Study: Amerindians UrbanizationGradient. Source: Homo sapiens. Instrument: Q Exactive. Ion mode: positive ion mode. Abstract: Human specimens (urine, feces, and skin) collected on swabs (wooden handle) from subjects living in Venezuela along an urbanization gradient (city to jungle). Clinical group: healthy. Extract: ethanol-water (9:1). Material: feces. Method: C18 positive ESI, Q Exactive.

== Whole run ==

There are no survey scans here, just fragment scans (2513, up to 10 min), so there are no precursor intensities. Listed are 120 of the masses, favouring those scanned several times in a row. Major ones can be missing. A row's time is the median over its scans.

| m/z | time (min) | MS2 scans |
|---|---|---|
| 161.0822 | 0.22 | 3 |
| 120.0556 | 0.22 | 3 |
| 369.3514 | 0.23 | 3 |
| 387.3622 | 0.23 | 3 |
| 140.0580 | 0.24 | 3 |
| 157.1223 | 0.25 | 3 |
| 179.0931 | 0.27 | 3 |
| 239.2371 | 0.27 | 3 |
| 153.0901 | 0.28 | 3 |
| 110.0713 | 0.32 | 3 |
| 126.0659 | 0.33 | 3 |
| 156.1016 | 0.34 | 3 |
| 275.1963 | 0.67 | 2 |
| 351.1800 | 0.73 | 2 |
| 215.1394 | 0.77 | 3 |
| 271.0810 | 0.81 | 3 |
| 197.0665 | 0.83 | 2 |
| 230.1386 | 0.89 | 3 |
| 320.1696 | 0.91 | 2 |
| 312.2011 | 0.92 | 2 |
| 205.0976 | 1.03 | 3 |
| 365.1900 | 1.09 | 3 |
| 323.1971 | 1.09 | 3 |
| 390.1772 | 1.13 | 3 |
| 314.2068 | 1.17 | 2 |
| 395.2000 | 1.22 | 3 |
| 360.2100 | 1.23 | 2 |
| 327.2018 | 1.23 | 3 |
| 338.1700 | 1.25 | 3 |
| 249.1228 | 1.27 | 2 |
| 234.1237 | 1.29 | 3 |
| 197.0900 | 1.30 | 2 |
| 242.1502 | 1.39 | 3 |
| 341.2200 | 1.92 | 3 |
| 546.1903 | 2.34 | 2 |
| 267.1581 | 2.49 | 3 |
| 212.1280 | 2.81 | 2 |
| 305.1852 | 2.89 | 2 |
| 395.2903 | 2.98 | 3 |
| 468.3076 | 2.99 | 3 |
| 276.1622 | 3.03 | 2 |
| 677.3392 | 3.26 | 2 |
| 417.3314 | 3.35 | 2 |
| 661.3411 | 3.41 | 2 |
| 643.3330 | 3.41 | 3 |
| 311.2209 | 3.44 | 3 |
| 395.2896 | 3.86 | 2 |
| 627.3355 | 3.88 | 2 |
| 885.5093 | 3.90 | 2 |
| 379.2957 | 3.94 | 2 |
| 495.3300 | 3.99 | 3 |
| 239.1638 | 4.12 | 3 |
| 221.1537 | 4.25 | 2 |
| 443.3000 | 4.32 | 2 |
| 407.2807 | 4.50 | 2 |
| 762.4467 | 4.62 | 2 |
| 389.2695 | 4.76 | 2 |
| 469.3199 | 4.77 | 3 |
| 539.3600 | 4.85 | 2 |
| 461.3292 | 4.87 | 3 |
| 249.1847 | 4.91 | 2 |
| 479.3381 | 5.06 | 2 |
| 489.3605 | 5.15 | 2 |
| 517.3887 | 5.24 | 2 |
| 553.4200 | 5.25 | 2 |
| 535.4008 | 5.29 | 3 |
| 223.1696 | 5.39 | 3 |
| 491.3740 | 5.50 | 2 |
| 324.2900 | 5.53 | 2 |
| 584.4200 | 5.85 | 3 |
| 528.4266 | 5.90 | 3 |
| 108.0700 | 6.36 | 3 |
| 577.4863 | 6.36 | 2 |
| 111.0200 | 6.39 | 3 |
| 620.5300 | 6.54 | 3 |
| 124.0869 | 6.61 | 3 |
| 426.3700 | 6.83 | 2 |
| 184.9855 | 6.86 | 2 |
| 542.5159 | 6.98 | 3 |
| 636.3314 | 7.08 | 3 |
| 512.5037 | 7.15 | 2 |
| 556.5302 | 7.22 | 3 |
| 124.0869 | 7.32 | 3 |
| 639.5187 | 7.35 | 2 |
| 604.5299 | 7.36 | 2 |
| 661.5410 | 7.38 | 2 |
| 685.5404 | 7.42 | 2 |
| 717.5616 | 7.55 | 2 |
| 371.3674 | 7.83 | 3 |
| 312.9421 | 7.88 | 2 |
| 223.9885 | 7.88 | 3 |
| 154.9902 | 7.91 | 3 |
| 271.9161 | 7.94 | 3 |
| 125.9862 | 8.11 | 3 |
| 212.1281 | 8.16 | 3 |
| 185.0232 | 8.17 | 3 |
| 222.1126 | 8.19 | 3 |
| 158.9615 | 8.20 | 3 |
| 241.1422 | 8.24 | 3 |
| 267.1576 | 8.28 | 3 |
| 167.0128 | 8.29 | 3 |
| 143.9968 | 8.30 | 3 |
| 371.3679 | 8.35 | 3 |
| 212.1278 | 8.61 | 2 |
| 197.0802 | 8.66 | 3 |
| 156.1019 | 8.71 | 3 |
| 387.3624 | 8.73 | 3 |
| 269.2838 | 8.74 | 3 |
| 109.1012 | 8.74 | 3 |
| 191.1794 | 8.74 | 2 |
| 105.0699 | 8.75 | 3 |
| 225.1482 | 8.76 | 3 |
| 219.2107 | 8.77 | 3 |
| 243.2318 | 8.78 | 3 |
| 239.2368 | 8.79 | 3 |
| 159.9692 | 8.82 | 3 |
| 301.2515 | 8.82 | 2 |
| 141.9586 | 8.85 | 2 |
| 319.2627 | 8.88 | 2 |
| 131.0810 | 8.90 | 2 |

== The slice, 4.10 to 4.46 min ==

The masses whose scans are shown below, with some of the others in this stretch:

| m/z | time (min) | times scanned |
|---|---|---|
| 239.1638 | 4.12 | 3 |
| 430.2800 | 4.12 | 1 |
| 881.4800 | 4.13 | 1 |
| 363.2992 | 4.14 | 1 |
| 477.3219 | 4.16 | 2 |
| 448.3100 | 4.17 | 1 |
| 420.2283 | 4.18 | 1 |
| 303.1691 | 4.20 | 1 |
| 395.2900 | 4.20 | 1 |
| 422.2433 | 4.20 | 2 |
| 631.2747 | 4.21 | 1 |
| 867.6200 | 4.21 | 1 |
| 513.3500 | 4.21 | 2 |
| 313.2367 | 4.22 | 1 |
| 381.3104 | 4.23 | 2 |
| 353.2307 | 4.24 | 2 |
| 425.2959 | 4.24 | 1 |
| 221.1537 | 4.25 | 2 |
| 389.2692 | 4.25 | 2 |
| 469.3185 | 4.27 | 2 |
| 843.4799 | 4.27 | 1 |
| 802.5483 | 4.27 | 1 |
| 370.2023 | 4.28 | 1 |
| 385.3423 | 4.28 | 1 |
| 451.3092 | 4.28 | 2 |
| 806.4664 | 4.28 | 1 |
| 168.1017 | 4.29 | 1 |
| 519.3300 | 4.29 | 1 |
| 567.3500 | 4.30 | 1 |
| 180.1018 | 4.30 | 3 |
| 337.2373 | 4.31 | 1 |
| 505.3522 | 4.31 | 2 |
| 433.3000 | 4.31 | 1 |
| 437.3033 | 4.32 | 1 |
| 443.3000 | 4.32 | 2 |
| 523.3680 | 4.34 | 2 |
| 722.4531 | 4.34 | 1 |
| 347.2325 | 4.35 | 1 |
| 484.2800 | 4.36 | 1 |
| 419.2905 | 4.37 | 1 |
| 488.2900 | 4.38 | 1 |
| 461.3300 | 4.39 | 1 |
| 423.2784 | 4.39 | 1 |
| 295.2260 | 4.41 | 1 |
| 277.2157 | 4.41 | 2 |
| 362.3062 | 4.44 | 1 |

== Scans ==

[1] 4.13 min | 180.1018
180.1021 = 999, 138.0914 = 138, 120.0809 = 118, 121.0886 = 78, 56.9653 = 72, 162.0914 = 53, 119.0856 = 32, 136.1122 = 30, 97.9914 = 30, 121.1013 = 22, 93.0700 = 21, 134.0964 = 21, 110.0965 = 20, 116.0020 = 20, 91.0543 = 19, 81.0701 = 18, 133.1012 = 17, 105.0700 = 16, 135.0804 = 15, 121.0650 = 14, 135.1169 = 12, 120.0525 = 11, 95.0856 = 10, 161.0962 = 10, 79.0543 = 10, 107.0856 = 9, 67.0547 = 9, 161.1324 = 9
The ion is C10H14NO2+. Estimated probability 0.99.
Peak formulas, by exact mass:
  67.0547 C5H7+ loss of C5H7NO2
  79.0543 C6H7+ loss of C4H7NO2
  81.0701 C6H9+ loss of C4H5NO2
  91.0543 C7H7+ loss of C3H7NO2
  93.0700 C7H9+ loss of C3H5NO2
  95.0856 C7H11+ loss of C3H3NO2
  105.0700 C8H9+ loss of C2H5NO2
  107.0856 C8H11+ loss of C2H3NO2
  110.0965 C7H12N+ loss of C3H2O2
  119.0856 C9H11+ loss of CH3NO2
  120.0809 C8H10N+ loss of C2H4O2
  121.0650 C8H9O+ loss of C2H5NO
  134.0964 C9H12N+ loss of CH2O2
  135.0804 C9H11O+ loss of CH3NO
  136.1122 C9H14N+ loss of CO2
  138.0914 C8H12NO+ loss of C2H2O
  162.0914 C10H12NO+ loss of H2O
  180.1021 C10H14NO2+ (precursor)

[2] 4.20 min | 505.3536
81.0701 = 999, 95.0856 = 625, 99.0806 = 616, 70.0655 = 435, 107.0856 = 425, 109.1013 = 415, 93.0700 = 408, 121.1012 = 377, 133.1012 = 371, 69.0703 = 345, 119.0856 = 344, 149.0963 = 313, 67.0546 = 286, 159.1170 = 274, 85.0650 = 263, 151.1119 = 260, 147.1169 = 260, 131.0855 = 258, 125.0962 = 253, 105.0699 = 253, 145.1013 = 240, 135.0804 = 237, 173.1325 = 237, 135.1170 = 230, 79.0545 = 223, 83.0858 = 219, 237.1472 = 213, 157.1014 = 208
Fragments with one fitting formula: 173.1325 C13H17+, 159.1170 C12H15+, 157.1014 C12H13+, 147.1169 C11H15+, 145.1013 C11H13+, 135.1170 C10H15+, 131.0855 C10H11+, 119.0856 C9H11+, 109.1013 C8H13+, 107.0856 C8H11+, 105.0699 C8H9+, 95.0856 C7H11+, 93.0700 C7H9+, 83.0858 C6H11+, 81.0701 C6H9+, 79.0545 C6H7+, 70.0655 C4H8N+, 69.0703 C5H9+, 67.0546 C5H7+. Possible markers: 70.0655 (proline immonium).

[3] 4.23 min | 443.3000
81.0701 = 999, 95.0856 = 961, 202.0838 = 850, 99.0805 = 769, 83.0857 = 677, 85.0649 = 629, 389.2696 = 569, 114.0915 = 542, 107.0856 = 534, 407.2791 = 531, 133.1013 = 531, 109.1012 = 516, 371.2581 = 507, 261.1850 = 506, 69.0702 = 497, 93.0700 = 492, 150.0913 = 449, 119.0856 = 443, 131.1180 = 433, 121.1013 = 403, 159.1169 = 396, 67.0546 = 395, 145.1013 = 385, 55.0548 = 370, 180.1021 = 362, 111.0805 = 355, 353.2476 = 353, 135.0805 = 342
Best ion formula, uncertain: C24H43O7+. This scan alone may not settle the call. Estimated probability 0.69.
Peak formulas, by exact mass:
  55.0548 C4H7+
  67.0546 C5H7+
  69.0702 C5H9+
  81.0701 C6H9+
  83.0857 C6H11+
  85.0649 C5H9O+
  93.0700 C7H9+
  95.0856 C7H11+
  99.0805 C6H11O+
  107.0856 C8H11+
  109.1012 C8H13+
  111.0805 C7H11O+
  119.0856 C9H11+
  135.0805 C9H11O+
  145.1013 C11H13+
  159.1169 C12H15+
  353.2476 C24H33O2+
  371.2581 C24H35O3+
  389.2696 C24H37O4+ loss of 3 H2O
  407.2791 C24H39O5+ loss of 2 H2O

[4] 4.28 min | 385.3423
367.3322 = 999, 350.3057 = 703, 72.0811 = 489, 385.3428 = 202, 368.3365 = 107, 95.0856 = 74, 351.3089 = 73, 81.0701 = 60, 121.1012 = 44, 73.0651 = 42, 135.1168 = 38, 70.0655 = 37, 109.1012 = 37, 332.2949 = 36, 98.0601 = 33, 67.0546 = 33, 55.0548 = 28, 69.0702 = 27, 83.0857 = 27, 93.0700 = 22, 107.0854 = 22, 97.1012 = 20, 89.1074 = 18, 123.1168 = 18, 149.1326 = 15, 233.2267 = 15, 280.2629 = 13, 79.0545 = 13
C22H45N2O3+; most likely C22H44N2O3 as [M+H]+. No structure assigned. Estimated probability 0.98.
Peak formulas, by exact mass:
  72.0811 C4H10N+
  73.0651 C4H9O+
  81.0701 C6H9+
  95.0856 C7H11+
  350.3057 C22H40NO2+ loss of H2O + NH3
  367.3322 C22H43N2O2+ loss of H2O
  385.3428 C22H45N2O3+ (precursor)

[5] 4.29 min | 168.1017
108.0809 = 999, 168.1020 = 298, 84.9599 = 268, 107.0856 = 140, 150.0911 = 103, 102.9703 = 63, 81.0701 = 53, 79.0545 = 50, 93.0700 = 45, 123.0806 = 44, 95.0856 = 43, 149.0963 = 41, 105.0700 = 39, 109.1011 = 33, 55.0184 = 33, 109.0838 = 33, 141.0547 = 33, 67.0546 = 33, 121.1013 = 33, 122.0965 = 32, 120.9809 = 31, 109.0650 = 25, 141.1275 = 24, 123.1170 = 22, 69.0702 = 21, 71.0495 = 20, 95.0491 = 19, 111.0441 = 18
C9H14NO2+; most likely C9H13NO2 as [M+H]+. No structure assigned. Estimated probability 0.88.
Peak formulas, by exact mass:
  79.0545 C6H7+ loss of C3H7NO2
  81.0701 C6H9+ loss of C3H5NO2
  93.0700 C7H9+ loss of C2H5NO2
  95.0856 C7H11+ loss of C2H3NO2
  107.0856 C8H11+ loss of CH3NO2
  108.0809 C7H10N+ loss of C2H4O2
  123.0806 C8H11O+ loss of CH3NO
  150.0911 C9H12NO+ loss of H2O
  168.1020 C9H14NO2+ (precursor)

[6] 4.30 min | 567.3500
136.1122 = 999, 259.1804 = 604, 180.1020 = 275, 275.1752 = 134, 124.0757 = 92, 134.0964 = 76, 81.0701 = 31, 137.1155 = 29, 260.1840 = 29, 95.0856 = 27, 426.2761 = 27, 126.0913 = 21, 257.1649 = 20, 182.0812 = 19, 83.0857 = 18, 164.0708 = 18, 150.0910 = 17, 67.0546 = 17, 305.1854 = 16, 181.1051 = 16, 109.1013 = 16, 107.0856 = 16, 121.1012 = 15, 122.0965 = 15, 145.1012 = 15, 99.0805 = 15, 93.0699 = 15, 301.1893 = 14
Fragments with one fitting formula: 136.1122 C9H14N+, 134.0964 C9H12N+.

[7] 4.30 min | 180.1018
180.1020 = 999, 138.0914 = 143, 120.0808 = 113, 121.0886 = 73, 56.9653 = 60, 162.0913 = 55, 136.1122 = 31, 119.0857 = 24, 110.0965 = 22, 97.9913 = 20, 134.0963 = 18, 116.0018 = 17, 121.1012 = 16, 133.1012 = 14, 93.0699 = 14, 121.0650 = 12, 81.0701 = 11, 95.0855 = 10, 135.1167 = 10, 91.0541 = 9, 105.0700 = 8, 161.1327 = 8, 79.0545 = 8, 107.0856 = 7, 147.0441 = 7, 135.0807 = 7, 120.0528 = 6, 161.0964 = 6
The ion is C10H14NO2+. Estimated probability 0.99.
Peak formulas, by exact mass:
  79.0545 C6H7+ loss of C4H7NO2
  81.0701 C6H9+ loss of C4H5NO2
  91.0541 C7H7+ loss of C3H7NO2
  93.0699 C7H9+ loss of C3H5NO2
  95.0855 C7H11+ loss of C3H3NO2
  105.0700 C8H9+ loss of C2H5NO2
  107.0856 C8H11+ loss of C2H3NO2
  110.0965 C7H12N+ loss of C3H2O2
  119.0857 C9H11+ loss of CH3NO2
  120.0808 C8H10N+ loss of C2H4O2
  121.0650 C8H9O+ loss of C2H5NO
  134.0963 C9H12N+ loss of CH2O2
  135.0807 C9H11O+ loss of CH3NO
  136.1122 C9H14N+ loss of CO2
  138.0914 C8H12NO+ loss of C2H2O
  162.0913 C10H12NO+ loss of H2O
  180.1020 C10H14NO2+ (precursor)

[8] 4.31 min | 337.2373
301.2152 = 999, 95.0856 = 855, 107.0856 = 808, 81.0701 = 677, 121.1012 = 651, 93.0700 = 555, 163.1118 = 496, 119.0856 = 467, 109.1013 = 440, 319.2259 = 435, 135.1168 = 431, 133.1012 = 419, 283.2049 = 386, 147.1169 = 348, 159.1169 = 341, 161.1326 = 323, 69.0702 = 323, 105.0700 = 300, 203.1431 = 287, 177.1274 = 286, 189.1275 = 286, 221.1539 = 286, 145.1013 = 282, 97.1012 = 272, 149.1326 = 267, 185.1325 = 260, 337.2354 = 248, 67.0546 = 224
The ion is C20H33O4+. Estimated probability 1.00.
Peak formulas, by exact mass:
  67.0546 C5H7+
  69.0702 C5H9+
  81.0701 C6H9+
  93.0700 C7H9+
  95.0856 C7H11+
  97.1012 C7H13+
  105.0700 C8H9+
  107.0856 C8H11+
  109.1013 C8H13+
  119.0856 C9H11+
  135.1168 C10H15+
  145.1013 C11H13+ loss of C9H20O4
  147.1169 C11H15+ loss of C9H18O4
  149.1326 C11H17+ loss of C9H16O4
  159.1169 C12H15+ loss of C8H18O4
  161.1326 C12H17+ loss of C8H16O4
  163.1118 C11H15O+ loss of C9H18O3
  177.1274 C12H17O+ loss of C8H16O3
  185.1325 C14H17+
  189.1275 C13H17O+ loss of C7H16O3
  203.1431 C14H19O+ loss of C6H14O3
  221.1539 C14H21O2+ loss of C6H12O2
  283.2049 C20H27O+ loss of 3 H2O
  301.2152 C20H29O2+ loss of 2 H2O
  319.2259 C20H31O3+ loss of H2O
  337.2354 C20H33O4+ (precursor)

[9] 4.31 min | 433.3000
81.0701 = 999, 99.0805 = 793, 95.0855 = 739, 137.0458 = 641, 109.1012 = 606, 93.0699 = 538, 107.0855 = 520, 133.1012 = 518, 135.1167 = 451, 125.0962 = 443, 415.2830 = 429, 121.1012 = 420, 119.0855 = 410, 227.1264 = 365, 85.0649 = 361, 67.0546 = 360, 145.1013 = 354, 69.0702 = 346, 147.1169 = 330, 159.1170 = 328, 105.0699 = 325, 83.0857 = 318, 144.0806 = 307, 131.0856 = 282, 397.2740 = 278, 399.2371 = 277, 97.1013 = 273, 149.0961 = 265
Fragments with one fitting formula: 159.1170 C12H15+, 147.1169 C11H15+, 145.1013 C11H13+, 144.0806 C10H10N+, 135.1167 C10H15+, 131.0856 C10H11+, 119.0855 C9H11+, 109.1012 C8H13+, 107.0855 C8H11+, 105.0699 C8H9+, 97.1013 C7H13+, 95.0855 C7H11+, 93.0699 C7H9+, 83.0857 C6H11+, 81.0701 C6H9+, 69.0702 C5H9+, 67.0546 C5H7+.

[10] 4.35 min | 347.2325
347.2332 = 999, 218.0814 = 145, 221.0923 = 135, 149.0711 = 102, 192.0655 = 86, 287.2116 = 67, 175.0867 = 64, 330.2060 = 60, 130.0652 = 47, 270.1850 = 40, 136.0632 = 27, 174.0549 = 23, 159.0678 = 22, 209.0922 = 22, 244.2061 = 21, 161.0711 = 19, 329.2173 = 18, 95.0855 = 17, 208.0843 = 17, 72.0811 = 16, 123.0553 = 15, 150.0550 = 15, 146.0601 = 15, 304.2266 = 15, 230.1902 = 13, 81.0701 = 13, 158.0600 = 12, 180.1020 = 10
C20H31N2O3+; most likely C20H30N2O3 as [M+H]+. No structure assigned. Estimated probability 0.89.
Peak formulas, by exact mass:
  72.0811 C4H10N+
  81.0701 C6H9+
  95.0855 C7H11+
  123.0553 C6H7N2O+
  130.0652 C9H8N+
  136.0632 C7H8N2O+•
  146.0601 C9H8NO+
  149.0711 C8H9N2O+ loss of C12H22O2
  150.0550 C8H8NO2+ loss of C12H23NO
  158.0600 C10H8NO+ loss of C10H23NO2
  159.0678 C10H9NO+•
  161.0711 C9H9N2O+ loss of C11H22O2
  174.0549 C10H8NO2+ loss of C10H23NO
  175.0867 C10H11N2O+ loss of C10H20O2
  180.1020 C10H14NO2+ loss of C10H17NO
  192.0655 C10H10NO3+ loss of C10H21N
  208.0843 C10H12N2O3+•
  209.0922 C10H13N2O3+ loss of C10H18
  218.0814 C12H12NO3+ loss of C8H19N
  221.0923 C11H13N2O3+ loss of C9H18
  230.1902 C16H24N+ loss of C4H7NO3
  244.2061 C17H26N+ loss of C3H5NO3
  270.1850 C18H24NO+ loss of C2H7NO2
  287.2116 C18H27N2O+ loss of C2H4O2
  304.2266 C19H30NO2+ loss of HNCO
  330.2060 C20H28NO3+ loss of NH3
  347.2332 C20H31N2O3+ (precursor)

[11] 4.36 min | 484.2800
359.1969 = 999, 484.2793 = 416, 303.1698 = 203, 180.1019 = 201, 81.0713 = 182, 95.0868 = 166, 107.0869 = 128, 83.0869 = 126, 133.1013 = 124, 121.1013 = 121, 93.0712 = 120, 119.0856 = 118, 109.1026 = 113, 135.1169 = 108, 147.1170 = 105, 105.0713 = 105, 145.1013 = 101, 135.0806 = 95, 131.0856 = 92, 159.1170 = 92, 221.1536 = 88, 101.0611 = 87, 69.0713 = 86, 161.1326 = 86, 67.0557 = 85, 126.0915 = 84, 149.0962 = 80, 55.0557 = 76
Candidate ion formulas, none certain: C25H43NO6P+ 0.10. Fragments with one fitting formula: 161.1326 C12H17+, 159.1170 C12H15+, 147.1170 C11H15+, 145.1013 C11H13+, 135.1169 C10H15+, 131.0856 C10H11+, 119.0856 C9H11+.

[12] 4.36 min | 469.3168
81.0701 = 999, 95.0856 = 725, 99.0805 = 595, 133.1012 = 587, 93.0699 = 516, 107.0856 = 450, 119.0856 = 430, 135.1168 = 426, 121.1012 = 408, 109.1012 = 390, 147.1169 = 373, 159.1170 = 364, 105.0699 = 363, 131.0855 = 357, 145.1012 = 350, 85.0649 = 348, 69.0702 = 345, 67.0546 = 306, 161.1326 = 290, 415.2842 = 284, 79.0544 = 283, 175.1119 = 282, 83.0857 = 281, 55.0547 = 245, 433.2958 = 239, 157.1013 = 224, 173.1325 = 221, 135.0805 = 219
Level 3: related to the [M+H]+ ion of Ecdysterone, CC(C)(O)CCC(O)C(C)(O)C1CCC2(O)C3=CC(=O)C4CC(O)C(O)CC4(C)C3CCC12C, with -C (-12.0000 Da). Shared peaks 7, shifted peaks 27. Formula C26H44O7, [M+H]+. The link is tentative.
Peak formulas, by exact mass:
  55.0547 C4H7+
  67.0546 C5H7+
  69.0702 C5H9+
  79.0544 C6H7+
  81.0701 C6H9+
  83.0857 C6H11+
  85.0649 C5H9O+
  93.0699 C7H9+
  95.0856 C7H11+
  99.0805 C6H11O+
  105.0699 C8H9+
  107.0856 C8H11+
  109.1012 C8H13+
  119.0856 C9H11+
  131.0855 C10H11+
  135.0805 C9H11O+
  135.1168 C10H15+
  145.1012 C11H13+
  147.1169 C11H15+
  157.1013 C12H13+
  159.1170 C12H15+
  161.1326 C12H17+
  173.1325 C13H17+
  175.1119 C12H15O+

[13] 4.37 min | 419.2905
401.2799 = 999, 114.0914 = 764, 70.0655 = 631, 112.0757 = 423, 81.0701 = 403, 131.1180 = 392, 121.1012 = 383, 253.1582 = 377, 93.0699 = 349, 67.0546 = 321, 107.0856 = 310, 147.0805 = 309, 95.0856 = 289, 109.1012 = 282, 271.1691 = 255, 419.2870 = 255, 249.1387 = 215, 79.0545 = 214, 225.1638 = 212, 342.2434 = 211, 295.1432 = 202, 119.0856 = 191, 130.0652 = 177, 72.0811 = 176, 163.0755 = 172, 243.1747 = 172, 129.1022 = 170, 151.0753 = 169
The ion is C24H39N2O4+. Estimated probability 0.97.
Peak formulas, by exact mass:
  67.0546 C5H7+
  70.0655 C4H8N+
  72.0811 C4H10N+
  79.0545 C6H7+
  81.0701 C6H9+
  93.0699 C7H9+
  95.0856 C7H11+
  107.0856 C8H11+
  109.1012 C8H13+
  112.0757 C6H10NO+
  114.0914 C6H12NO+
  119.0856 C9H11+
  129.1022 C6H13N2O+
  130.0652 C9H8N+
  131.1180 C6H15N2O+
  147.0805 C10H11O+
  151.0753 C9H11O2+
  163.0755 C10H11O2+
  225.1638 C17H21+ loss of C7H18N2O4
  243.1747 C17H23O+ loss of C7H16N2O3
  271.1691 C18H23O2+ loss of C6H16N2O2
  342.2434 C22H32NO2+ loss of C2H7NO2
  401.2799 C24H37N2O3+ loss of H2O
  419.2870 C24H39N2O4+ (precursor)

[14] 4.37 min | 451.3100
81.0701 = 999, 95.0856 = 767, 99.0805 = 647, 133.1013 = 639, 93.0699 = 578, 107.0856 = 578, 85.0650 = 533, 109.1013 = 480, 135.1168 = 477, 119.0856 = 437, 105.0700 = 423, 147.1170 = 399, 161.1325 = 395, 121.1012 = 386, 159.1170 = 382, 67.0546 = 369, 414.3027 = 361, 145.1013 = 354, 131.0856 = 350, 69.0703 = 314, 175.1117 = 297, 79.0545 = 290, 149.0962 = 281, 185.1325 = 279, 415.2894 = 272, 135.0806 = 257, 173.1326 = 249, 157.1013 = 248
Elutes with scan 12, and the two masses fit one molecule, C26H44O7, as [M+H]+ there and [M+H-H2O]+ here. Going by this scan only: Losses from the precursor: 2 H2O to 415.2894. Fragments with one fitting formula: 173.1326 C13H17+, 161.1325 C12H17+, 159.1170 C12H15+, 157.1013 C12H13+, 147.1170 C11H15+, 145.1013 C11H13+, 135.1168 C10H15+, 131.0856 C10H11+, 119.0856 C9H11+, 109.1013 C8H13+, 107.0856 C8H11+, 105.0700 C8H9+, 95.0856 C7H11+, 93.0699 C7H9+, 81.0701 C6H9+, 79.0545 C6H7+, 69.0703 C5H9+, 67.0546 C5H7+.

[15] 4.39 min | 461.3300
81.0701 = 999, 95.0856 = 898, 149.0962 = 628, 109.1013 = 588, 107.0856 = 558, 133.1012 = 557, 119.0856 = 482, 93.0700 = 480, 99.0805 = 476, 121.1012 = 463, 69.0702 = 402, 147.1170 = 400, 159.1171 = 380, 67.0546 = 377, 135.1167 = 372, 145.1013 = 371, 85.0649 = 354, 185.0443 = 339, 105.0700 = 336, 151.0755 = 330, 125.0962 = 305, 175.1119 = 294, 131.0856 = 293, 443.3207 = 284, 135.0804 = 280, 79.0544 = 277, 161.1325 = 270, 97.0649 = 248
Candidate ion formulas, none certain: C25H49O5S+ 0.35. Losses from the precursor: H2O to 443.3207. Fragments with one fitting formula: 161.1325 C12H17+, 159.1171 C12H15+, 147.1170 C11H15+, 145.1013 C11H13+, 135.1167 C10H15+, 131.0856 C10H11+, 119.0856 C9H11+, 109.1013 C8H13+, 107.0856 C8H11+, 105.0700 C8H9+, 95.0856 C7H11+, 93.0700 C7H9+, 81.0701 C6H9+, 79.0544 C6H7+, 69.0702 C5H9+, 67.0546 C5H7+.

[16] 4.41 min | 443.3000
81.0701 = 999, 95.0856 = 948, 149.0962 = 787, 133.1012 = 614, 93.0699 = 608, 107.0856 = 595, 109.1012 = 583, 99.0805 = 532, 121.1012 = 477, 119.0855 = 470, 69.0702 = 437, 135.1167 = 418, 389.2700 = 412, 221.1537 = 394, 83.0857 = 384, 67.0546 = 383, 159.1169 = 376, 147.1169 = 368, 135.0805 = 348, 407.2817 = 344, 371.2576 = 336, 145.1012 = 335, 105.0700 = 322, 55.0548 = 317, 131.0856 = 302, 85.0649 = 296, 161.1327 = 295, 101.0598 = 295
Losses from the precursor: 3 H2O to 389.2700. Fragments with one fitting formula: 161.1327 C12H17+, 159.1169 C12H15+, 147.1169 C11H15+, 145.1012 C11H13+, 135.1167 C10H15+, 131.0856 C10H11+, 119.0855 C9H11+, 109.1012 C8H13+, 107.0856 C8H11+, 105.0700 C8H9+, 95.0856 C7H11+, 93.0699 C7H9+, 83.0857 C6H11+, 81.0701 C6H9+, 69.0702 C5H9+, 67.0546 C5H7+, 55.0548 C4H7+.

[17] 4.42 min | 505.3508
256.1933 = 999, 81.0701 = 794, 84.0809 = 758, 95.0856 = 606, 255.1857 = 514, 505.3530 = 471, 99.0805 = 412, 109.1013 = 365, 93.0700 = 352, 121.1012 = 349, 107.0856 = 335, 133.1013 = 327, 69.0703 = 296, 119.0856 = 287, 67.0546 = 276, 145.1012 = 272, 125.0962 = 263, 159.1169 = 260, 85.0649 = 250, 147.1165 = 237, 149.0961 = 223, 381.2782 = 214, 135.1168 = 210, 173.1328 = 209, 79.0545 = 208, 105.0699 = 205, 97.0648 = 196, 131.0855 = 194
Fragments with one fitting formula: 173.1328 C13H17+, 159.1169 C12H15+, 147.1165 C11H15+, 145.1012 C11H13+, 135.1168 C10H15+, 131.0855 C10H11+, 119.0856 C9H11+, 109.1013 C8H13+, 107.0856 C8H11+, 105.0699 C8H9+, 95.0856 C7H11+, 93.0700 C7H9+, 84.0809 C5H10N+, 81.0701 C6H9+, 79.0545 C6H7+, 69.0703 C5H9+, 67.0546 C5H7+. Possible markers: 84.0809 (lysine or pipecolate immonium).

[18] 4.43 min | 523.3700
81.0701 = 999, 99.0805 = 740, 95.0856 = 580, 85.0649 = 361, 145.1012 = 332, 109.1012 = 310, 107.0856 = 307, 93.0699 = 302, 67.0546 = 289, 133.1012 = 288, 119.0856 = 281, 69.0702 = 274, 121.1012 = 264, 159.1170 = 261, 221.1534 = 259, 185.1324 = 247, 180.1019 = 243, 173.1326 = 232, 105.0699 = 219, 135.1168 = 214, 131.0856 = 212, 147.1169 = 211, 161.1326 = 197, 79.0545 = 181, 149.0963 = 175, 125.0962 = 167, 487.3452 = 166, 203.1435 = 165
Candidate ion formulas, none certain: C34H52O2P+ 0.45. Fragments with one fitting formula: 173.1326 C13H17+, 161.1326 C12H17+, 159.1170 C12H15+, 147.1169 C11H15+, 145.1012 C11H13+, 135.1168 C10H15+, 131.0856 C10H11+, 119.0856 C9H11+, 109.1012 C8H13+, 107.0856 C8H11+, 105.0699 C8H9+, 95.0856 C7H11+, 93.0699 C7H9+, 81.0701 C6H9+, 79.0545 C6H7+, 69.0702 C5H9+, 67.0546 C5H7+.

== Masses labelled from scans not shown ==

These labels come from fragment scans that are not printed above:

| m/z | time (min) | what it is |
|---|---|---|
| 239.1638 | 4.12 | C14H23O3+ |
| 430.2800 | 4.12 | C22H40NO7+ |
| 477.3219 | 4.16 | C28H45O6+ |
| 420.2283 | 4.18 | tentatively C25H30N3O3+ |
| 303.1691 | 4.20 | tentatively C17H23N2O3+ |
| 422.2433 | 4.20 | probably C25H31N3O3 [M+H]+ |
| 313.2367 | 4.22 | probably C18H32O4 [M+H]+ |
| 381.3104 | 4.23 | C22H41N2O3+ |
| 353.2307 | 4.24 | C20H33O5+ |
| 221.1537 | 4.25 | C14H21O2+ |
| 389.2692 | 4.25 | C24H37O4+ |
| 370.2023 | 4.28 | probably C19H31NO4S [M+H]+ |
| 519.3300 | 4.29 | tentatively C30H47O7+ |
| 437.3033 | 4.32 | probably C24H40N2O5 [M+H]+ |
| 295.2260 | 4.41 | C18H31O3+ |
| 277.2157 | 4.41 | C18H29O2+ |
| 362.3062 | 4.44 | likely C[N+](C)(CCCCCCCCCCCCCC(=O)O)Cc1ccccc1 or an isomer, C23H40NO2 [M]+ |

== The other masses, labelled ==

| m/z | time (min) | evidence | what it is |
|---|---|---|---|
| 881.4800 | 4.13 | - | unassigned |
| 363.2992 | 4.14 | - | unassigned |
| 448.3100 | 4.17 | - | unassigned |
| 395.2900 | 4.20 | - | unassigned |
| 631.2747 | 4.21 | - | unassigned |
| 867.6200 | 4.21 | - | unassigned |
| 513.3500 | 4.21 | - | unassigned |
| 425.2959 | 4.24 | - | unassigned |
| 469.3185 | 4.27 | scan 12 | probably C26H44O7 [M+H]+ |
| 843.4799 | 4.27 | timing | probably [2M+H]+ of the molecule that gives 422.2433 (C25H31N3O3) |
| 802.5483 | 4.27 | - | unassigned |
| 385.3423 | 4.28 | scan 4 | probably C22H44N2O3 [M+H]+ |
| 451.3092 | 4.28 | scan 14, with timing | probably [M+H-H2O]+ of the molecule that gives 469.3185 (C26H44O7) |
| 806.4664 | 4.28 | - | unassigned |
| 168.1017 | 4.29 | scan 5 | probably C9H13NO2 [M+H]+ |
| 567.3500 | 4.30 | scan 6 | unassigned |
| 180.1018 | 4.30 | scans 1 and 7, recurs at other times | C10H14NO2+ (perhaps background, or a peak's tail) |
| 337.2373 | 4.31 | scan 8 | C20H33O4+ |
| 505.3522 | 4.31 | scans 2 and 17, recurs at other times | unassigned (perhaps background, or a peak's tail) |
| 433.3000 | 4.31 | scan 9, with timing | probably [M+H-2H2O]+ of the molecule that gives 469.3185 (C26H44O7) |
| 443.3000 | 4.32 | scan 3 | tentatively C24H43O7+ |
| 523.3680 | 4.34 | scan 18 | unassigned |
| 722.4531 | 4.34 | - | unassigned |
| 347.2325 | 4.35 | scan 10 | probably C20H30N2O3 [M+H]+ |
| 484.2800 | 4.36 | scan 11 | unassigned |
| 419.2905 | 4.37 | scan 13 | C24H39N2O4+ |
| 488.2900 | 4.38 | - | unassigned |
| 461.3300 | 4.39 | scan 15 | unassigned |
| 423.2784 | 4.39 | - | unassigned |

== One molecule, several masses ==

- At 4.20 min, 2 masses probably come from one molecule, C25H31N3O3: 422.2433 [M+H]+ and 843.4799 [2M+H]+.
- At 4.27 min, 3 masses probably come from one molecule, C26H44O7: 469.3185 [M+H]+, 451.3092 [M+H-H2O]+ and 433.3000 [M+H-2H2O]+.